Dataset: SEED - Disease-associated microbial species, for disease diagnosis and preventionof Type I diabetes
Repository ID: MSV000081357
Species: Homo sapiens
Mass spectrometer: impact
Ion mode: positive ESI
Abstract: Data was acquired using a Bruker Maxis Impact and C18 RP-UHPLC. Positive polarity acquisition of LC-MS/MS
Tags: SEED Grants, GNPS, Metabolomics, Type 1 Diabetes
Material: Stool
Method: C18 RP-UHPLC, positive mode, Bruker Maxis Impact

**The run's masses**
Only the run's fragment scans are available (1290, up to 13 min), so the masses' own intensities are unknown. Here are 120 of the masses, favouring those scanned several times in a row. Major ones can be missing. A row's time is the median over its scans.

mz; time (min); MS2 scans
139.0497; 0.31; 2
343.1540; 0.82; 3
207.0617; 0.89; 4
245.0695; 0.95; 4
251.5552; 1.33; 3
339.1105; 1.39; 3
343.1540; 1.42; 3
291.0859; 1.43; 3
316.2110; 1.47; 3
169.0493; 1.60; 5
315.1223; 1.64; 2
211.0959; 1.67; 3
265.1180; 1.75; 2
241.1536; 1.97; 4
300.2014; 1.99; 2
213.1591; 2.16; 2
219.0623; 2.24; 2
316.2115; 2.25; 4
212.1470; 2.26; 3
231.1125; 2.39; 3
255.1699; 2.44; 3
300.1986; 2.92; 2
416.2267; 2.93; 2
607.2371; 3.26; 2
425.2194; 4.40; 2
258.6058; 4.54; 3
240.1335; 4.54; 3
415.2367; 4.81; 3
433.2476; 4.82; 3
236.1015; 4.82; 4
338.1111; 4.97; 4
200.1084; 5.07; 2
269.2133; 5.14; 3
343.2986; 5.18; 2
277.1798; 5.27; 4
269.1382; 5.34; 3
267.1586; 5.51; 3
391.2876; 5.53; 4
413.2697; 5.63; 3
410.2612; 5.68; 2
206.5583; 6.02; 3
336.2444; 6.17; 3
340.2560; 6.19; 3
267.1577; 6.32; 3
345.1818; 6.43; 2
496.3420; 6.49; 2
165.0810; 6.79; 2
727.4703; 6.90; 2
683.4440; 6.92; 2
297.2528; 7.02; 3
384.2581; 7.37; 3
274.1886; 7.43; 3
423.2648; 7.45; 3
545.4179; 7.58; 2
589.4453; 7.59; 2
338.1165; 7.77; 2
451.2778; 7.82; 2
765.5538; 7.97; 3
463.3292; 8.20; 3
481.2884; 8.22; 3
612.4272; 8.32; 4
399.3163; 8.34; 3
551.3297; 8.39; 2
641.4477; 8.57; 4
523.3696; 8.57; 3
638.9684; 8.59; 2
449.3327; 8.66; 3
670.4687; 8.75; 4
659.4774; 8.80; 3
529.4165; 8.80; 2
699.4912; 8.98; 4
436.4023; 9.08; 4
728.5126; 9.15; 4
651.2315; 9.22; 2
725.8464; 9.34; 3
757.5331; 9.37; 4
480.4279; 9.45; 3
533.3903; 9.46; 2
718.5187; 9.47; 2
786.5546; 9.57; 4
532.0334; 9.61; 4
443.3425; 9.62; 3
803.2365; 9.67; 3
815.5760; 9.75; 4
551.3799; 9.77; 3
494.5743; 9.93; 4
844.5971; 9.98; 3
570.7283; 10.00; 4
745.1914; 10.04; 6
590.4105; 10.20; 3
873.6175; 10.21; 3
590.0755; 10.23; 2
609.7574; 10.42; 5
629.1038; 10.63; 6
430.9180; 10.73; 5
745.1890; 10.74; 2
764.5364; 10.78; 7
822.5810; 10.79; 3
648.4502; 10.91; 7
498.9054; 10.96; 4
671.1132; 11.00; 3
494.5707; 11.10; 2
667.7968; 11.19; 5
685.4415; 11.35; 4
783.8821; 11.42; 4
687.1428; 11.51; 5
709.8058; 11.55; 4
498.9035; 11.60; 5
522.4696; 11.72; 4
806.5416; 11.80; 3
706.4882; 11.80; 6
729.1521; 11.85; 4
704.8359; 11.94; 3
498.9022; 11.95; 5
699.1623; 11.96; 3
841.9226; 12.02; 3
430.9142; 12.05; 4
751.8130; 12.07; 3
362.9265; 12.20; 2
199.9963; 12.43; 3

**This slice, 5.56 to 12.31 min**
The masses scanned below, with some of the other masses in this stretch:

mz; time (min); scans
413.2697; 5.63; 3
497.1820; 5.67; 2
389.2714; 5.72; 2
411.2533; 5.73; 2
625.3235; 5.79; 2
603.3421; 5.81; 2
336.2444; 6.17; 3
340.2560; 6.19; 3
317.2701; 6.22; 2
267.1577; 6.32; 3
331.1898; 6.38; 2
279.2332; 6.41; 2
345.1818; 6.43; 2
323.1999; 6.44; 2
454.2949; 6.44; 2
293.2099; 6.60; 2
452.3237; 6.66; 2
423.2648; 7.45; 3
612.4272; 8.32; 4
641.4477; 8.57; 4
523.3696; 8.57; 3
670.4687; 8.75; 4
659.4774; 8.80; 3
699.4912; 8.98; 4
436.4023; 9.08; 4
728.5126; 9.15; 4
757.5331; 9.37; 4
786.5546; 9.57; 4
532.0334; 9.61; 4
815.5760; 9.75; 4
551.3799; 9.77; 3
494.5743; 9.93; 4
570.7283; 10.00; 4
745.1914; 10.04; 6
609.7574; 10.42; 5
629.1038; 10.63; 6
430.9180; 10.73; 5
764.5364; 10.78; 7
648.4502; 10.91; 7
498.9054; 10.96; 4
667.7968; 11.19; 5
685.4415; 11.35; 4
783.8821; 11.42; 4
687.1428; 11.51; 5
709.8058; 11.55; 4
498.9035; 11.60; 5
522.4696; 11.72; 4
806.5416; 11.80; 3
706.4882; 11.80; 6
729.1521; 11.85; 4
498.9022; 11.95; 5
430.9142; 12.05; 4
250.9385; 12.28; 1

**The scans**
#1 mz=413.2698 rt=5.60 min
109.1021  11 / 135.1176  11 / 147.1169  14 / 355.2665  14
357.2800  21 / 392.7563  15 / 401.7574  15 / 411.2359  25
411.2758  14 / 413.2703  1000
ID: The ion is C24H38NaO4+. (p = 0.92). Likely class: Steroids and steroid derivatives. This scan alone may not settle the call.
Peak formulas, by exact mass: 109.1021 = C8H13+; 135.1176 = C10H15+; 147.1169 = C11H15+; 355.2665 = C24H35O2+; 413.2703 = precursor

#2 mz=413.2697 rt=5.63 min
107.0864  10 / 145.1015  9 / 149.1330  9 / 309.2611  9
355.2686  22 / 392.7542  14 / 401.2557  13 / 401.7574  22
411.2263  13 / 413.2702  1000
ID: The ion is C24H38NaO4+. This scan alone may not settle the call.

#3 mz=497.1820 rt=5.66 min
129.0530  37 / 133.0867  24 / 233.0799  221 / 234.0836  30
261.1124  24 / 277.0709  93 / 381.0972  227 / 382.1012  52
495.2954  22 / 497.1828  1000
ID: C25H30NaO9+; most likely C25H30O9 as [M+Na]+. No structure assigned. (p = 0.86). Likely class: Benzene and substituted derivatives. This scan alone may not settle the call.
Peak formulas, by exact mass: 133.0867 = C6H13O3+; 381.0972 = C19H18NaO7+; 497.1828 = precursor

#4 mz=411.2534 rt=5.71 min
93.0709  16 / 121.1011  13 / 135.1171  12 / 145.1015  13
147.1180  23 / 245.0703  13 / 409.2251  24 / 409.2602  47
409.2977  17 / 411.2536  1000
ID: C24H36NaO4+; most likely C24H36O4 as [M+Na]+. No structure assigned. (p = 0.86). Likely class: Steroids and steroid derivatives. This scan alone may not settle the call.
Peak formulas, by exact mass: 93.0709 = C7H9+; 121.1011 = C9H13+; 135.1171 = C10H15+; 145.1015 = C11H13+; 147.1180 = C11H15+; 411.2536 = precursor
Chance of each structure for C24H36O4 [M+Na]+: 3,12-Diketocholanic acid, CC(CCC(=O)O)C1CCC2C3CCC4CC(=O)CCC4(C)C3CC(=O)C12C 0.33; 3,7-Diketocholanic acid, CC(CCC(=O)O)C1CCC2C3C(=O)CC4CC(=O)CCC4(C)C3CCC12C 0.04; something else 0.63

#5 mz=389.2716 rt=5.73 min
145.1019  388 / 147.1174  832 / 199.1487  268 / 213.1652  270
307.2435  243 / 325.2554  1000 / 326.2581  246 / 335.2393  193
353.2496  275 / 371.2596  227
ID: Elutes with scan 4, and together they fit one molecule, C24H36O4, as [M+Na]+ there and [M+H]+ here. [M+H]+ of C24H36O4; best candidate, uncertain: 3,12-Diketocholanic acid, CC(CCC(=O)O)C1CCC2C3CCC4CC(=O)CCC4(C)C3CC(=O)C12C. (p = 0.69). Likely class: Steroids and steroid derivatives.
Peak formulas, by exact mass: 145.1019 = C11H13+; 147.1174 = C11H15+; 199.1487 = C15H19+; 213.1652 = C16H21+; 307.2435 = C23H31+; 325.2554 = C23H33O+; 335.2393 = C24H31O+; 353.2496 = C24H33O2+; 371.2596 = C24H35O3+
Chance of each structure for C24H36O4 [M+H]+: 3,12-Diketocholanic acid, CC(CCC(=O)O)C1CCC2C3CCC4CC(=O)CCC4(C)C3CC(=O)C12C 0.69; 7,12-Dioxo-5beta-cholan-24-oic acid, CC(CCC(=O)O)C1CCC2C3C(=O)CC4CCCCC4(C)C3CC(=O)C12C 0.03; something else 0.28

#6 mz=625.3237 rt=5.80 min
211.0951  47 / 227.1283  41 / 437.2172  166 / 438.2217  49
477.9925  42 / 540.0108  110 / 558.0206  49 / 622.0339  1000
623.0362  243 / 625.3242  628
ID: Tentative composition C30H50NaO12+. This scan alone may not settle the call. Some main peaks are unassigned, so the spectrum may be mixed.

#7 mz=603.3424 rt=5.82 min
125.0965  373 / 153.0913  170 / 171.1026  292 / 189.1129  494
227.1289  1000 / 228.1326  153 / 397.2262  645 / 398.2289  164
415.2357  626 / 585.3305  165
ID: Tentative composition C30H51O12+.
Peak formulas, by exact mass: 125.0965 = C8H13O+; 153.0913 = C9H13O2+; 171.1026 = C9H15O3+; 189.1129 = C9H17O4+; 227.1289 = C12H19O4+; 397.2262 = C21H33O7+; 415.2357 = C21H35O8+; 585.3305 = C30H49O11+

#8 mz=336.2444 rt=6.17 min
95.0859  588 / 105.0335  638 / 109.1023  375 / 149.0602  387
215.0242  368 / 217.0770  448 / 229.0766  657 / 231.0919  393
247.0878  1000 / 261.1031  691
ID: Probably not a sample metabolite as such: calcium adduct ion, CaC15H38NO4+. (p = 0.54)

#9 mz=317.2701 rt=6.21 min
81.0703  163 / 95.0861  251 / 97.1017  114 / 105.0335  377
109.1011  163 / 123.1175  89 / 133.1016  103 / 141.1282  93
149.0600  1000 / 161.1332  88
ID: The ion is C18H37O4+.

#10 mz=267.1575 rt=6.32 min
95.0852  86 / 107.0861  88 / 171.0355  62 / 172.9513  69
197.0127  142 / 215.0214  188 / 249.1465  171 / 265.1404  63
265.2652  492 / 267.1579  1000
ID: Tentative composition C15H23O4+. This scan alone may not settle the call.

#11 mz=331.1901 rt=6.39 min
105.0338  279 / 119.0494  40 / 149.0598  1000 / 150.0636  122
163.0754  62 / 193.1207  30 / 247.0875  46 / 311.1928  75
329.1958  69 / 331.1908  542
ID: [M+Na]+ of C18H28O4; best candidate, uncertain: 2-(2-heptoxyethoxy)ethyl benzoate, CCCCCCCOCCOCCOC(=O)c1ccccc1. (p = 0.56).
Peak formulas, by exact mass: 105.0338 = C7H5O+; 119.0494 = C8H7O+; 149.0598 = C9H9O2+; 163.0754 = C10H11O2+; 331.1908 = precursor
Chance of each structure for C18H28O4 [M+Na]+: 2-(2-heptoxyethoxy)ethyl benzoate, CCCCCCCOCCOCCOC(=O)c1ccccc1 0.56; something else 0.44

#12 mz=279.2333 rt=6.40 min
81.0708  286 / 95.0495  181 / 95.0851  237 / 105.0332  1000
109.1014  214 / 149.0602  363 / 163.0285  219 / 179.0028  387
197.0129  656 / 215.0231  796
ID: Tentative composition C18H31O2+. This scan alone may not settle the call. Some main peaks are unassigned, so the spectrum may be mixed.

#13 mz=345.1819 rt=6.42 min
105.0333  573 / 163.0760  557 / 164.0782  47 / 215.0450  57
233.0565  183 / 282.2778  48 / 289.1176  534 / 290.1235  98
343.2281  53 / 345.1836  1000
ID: Tentative composition C15H31NaO5P+. (p = 0.75). Likely class: Organic phosphonic acids and derivatives. This scan alone may not settle the call.
Peak formulas, by exact mass: 105.0333 = C7H5O+; 163.0760 = C10H11O2+; 215.0450 = C7H13NaO4P+; 233.0565 = C7H15NaO5P+; 289.1176 = C11H23NaO5P+; 345.1836 = precursor
Chance of each structure for C15H31O5P [M+Na]+: butyl 3-dibutoxyphosphorylpropanoate, CCCCOC(=O)CCP(=O)(OCCCC)OCCCC 0.29; butyl 2-dibutoxyphosphorylpropanoate, CCCCOC(=O)C(C)P(=O)(OCCCC)OCCCC 0.04; something else 0.67

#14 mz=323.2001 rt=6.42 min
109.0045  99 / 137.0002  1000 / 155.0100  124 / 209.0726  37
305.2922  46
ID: [M+H]+ of C15H31O5P; best candidate, uncertain: butyl 3-dibutoxyphosphorylpropanoate, CCCCOC(=O)CCP(=O)(OCCCC)OCCCC. (p = 0.68). Likely class: Organic phosphonic acids and derivatives. This scan alone may not settle the call.
Peak formulas, by exact mass: 109.0045 = C2H6O3P+; 137.0002 = C3H6O4P+; 155.0100 = C3H8O5P+
Chance of each structure for C15H31O5P [M+H]+: butyl 3-dibutoxyphosphorylpropanoate, CCCCOC(=O)CCP(=O)(OCCCC)OCCCC 0.68; something else 0.32

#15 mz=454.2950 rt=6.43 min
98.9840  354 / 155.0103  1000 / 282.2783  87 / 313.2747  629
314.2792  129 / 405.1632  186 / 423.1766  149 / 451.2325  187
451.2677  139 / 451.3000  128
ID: Tentative composition C21H45NO7P+. (p = 0.84). Likely class: Glycerophospholipids.
Peak formulas, by exact mass: 98.9840 = H4O4P+; 155.0103 = C3H8O5P+; 282.2783 = C18H36NO+; 313.2747 = C19H37O3+

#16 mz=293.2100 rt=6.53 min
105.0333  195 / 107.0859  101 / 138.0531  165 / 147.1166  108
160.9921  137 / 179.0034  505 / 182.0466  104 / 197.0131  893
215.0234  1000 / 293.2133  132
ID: Tentative composition C18H29O3+. This scan alone may not settle the call. Some main peaks are unassigned, so the spectrum may be mixed.

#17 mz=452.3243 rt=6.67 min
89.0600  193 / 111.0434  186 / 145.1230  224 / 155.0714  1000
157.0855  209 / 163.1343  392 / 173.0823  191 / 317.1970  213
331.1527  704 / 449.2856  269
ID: [M+NH4]+ of C22H42O8; best candidate, uncertain: Bis[2-(2-butoxyethoxy)ethyl] hexandioate, CCCCOCCOCCOC(=O)CCCCC(=O)OCCOCCOCCCC. (p = 0.51).
Peak formulas, by exact mass: 89.0600 = C4H9O2+; 111.0434 = C6H7O2+; 145.1230 = C8H17O2+; 155.0714 = C8H11O3+; 157.0855 = C8H13O3+; 163.1343 = C8H19O3+; 173.0823 = C8H13O4+
Chance of each structure for C22H42O8 [M+NH4]+: Bis[2-(2-butoxyethoxy)ethyl] hexandioate, CCCCOCCOCCOC(=O)CCCCC(=O)OCCOCCOCCCC 0.51; bis[2-[2-(2-methylpropoxy)ethoxy]ethyl] hexanedioate, CC(C)COCCOCCOC(=O)CCCCC(=O)OCCOCCOCC(C)C 0.07; bis[2-(2-butoxyethoxy)ethyl] 3-methylpentanedioate, CCCCOCCOCCOC(=O)CC(C)CC(=O)OCCOCCOCCCC 0.05; bis[2-(2-butoxyethoxy)ethyl] 2-propylpropanedioate, CCCCOCCOCCOC(=O)C(CCC)C(=O)OCCOCCOCCCC 0.03; something else 0.34

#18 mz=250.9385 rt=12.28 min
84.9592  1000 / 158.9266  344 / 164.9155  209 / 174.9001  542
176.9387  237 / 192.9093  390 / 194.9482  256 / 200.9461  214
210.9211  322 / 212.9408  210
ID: Reads as inorganic or metal-containing ion. (p = 0.80)

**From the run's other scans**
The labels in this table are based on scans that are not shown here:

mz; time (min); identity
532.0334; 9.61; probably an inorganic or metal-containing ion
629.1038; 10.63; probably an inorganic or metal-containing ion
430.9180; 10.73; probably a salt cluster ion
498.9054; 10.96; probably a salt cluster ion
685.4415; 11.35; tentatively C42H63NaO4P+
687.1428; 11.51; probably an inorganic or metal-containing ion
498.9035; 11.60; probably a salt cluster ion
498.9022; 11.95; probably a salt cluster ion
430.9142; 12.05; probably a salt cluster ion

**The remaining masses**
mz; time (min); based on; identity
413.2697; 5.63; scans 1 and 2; probably C24H38NaO4+
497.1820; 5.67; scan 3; probably C25H30O9 [M+Na]+
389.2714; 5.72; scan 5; tentatively 3,12-Diketocholanic acid, C24H36O4 [M+H]+
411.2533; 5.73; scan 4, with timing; probably [M+Na]+ of the molecule that gives 389.2714 (tentatively 3,12-Diketocholanic acid)
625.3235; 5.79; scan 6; tentatively C30H50NaO12+ (the spectrum may be mixed)
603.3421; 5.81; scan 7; tentatively C30H51O12+
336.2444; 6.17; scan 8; probably a calcium adduct ion
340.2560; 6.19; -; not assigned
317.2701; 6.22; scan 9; probably C18H37O4+
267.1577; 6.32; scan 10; tentatively C15H23O4+
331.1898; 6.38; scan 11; tentatively 2-(2-heptoxyethoxy)ethyl benzoate, C18H28O4 [M+Na]+, usually a lab contaminant
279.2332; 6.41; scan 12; tentatively C18H31O2+ (the spectrum may be mixed)
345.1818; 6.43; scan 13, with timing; probably [M+Na]+ of the molecule that gives 323.1999 (tentatively butyl 3-dibutoxyphosphorylpropanoate), usually a lab contaminant
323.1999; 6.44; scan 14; tentatively butyl 3-dibutoxyphosphorylpropanoate, C15H31O5P [M+H]+, usually a lab contaminant
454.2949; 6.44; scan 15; tentatively C21H45NO7P+
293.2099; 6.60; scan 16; tentatively C18H29O3+ (the spectrum may be mixed)
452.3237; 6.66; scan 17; tentatively Bis[2-(2-butoxyethoxy)ethyl] hexandioate, C22H42O8 [M+NH4]+, usually a lab contaminant
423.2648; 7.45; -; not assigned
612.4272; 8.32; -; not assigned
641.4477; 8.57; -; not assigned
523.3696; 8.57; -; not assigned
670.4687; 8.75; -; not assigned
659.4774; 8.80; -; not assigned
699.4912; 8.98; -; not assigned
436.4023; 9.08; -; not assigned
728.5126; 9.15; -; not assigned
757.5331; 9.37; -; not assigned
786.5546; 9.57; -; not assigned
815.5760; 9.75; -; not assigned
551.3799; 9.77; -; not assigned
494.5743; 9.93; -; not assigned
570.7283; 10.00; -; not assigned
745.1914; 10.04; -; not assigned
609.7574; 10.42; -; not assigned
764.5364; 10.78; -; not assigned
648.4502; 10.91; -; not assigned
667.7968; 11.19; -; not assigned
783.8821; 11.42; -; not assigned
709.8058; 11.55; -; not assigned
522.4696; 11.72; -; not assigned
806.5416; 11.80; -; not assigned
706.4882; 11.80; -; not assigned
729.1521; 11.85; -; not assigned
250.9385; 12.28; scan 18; probably an inorganic or metal-containing ion

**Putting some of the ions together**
- At 5.72 min, 2 masses probably come from one molecule, tentatively 3,12-Diketocholanic acid (C24H36O4): 389.2714 [M+H]+ and 411.2533 [M+Na]+.
- At 6.44 min, 2 masses probably come from one molecule, tentatively butyl 3-dibutoxyphosphorylpropanoate (C15H31O5P), usually a lab contaminant: 323.1999 [M+H]+ and 345.1818 [M+Na]+.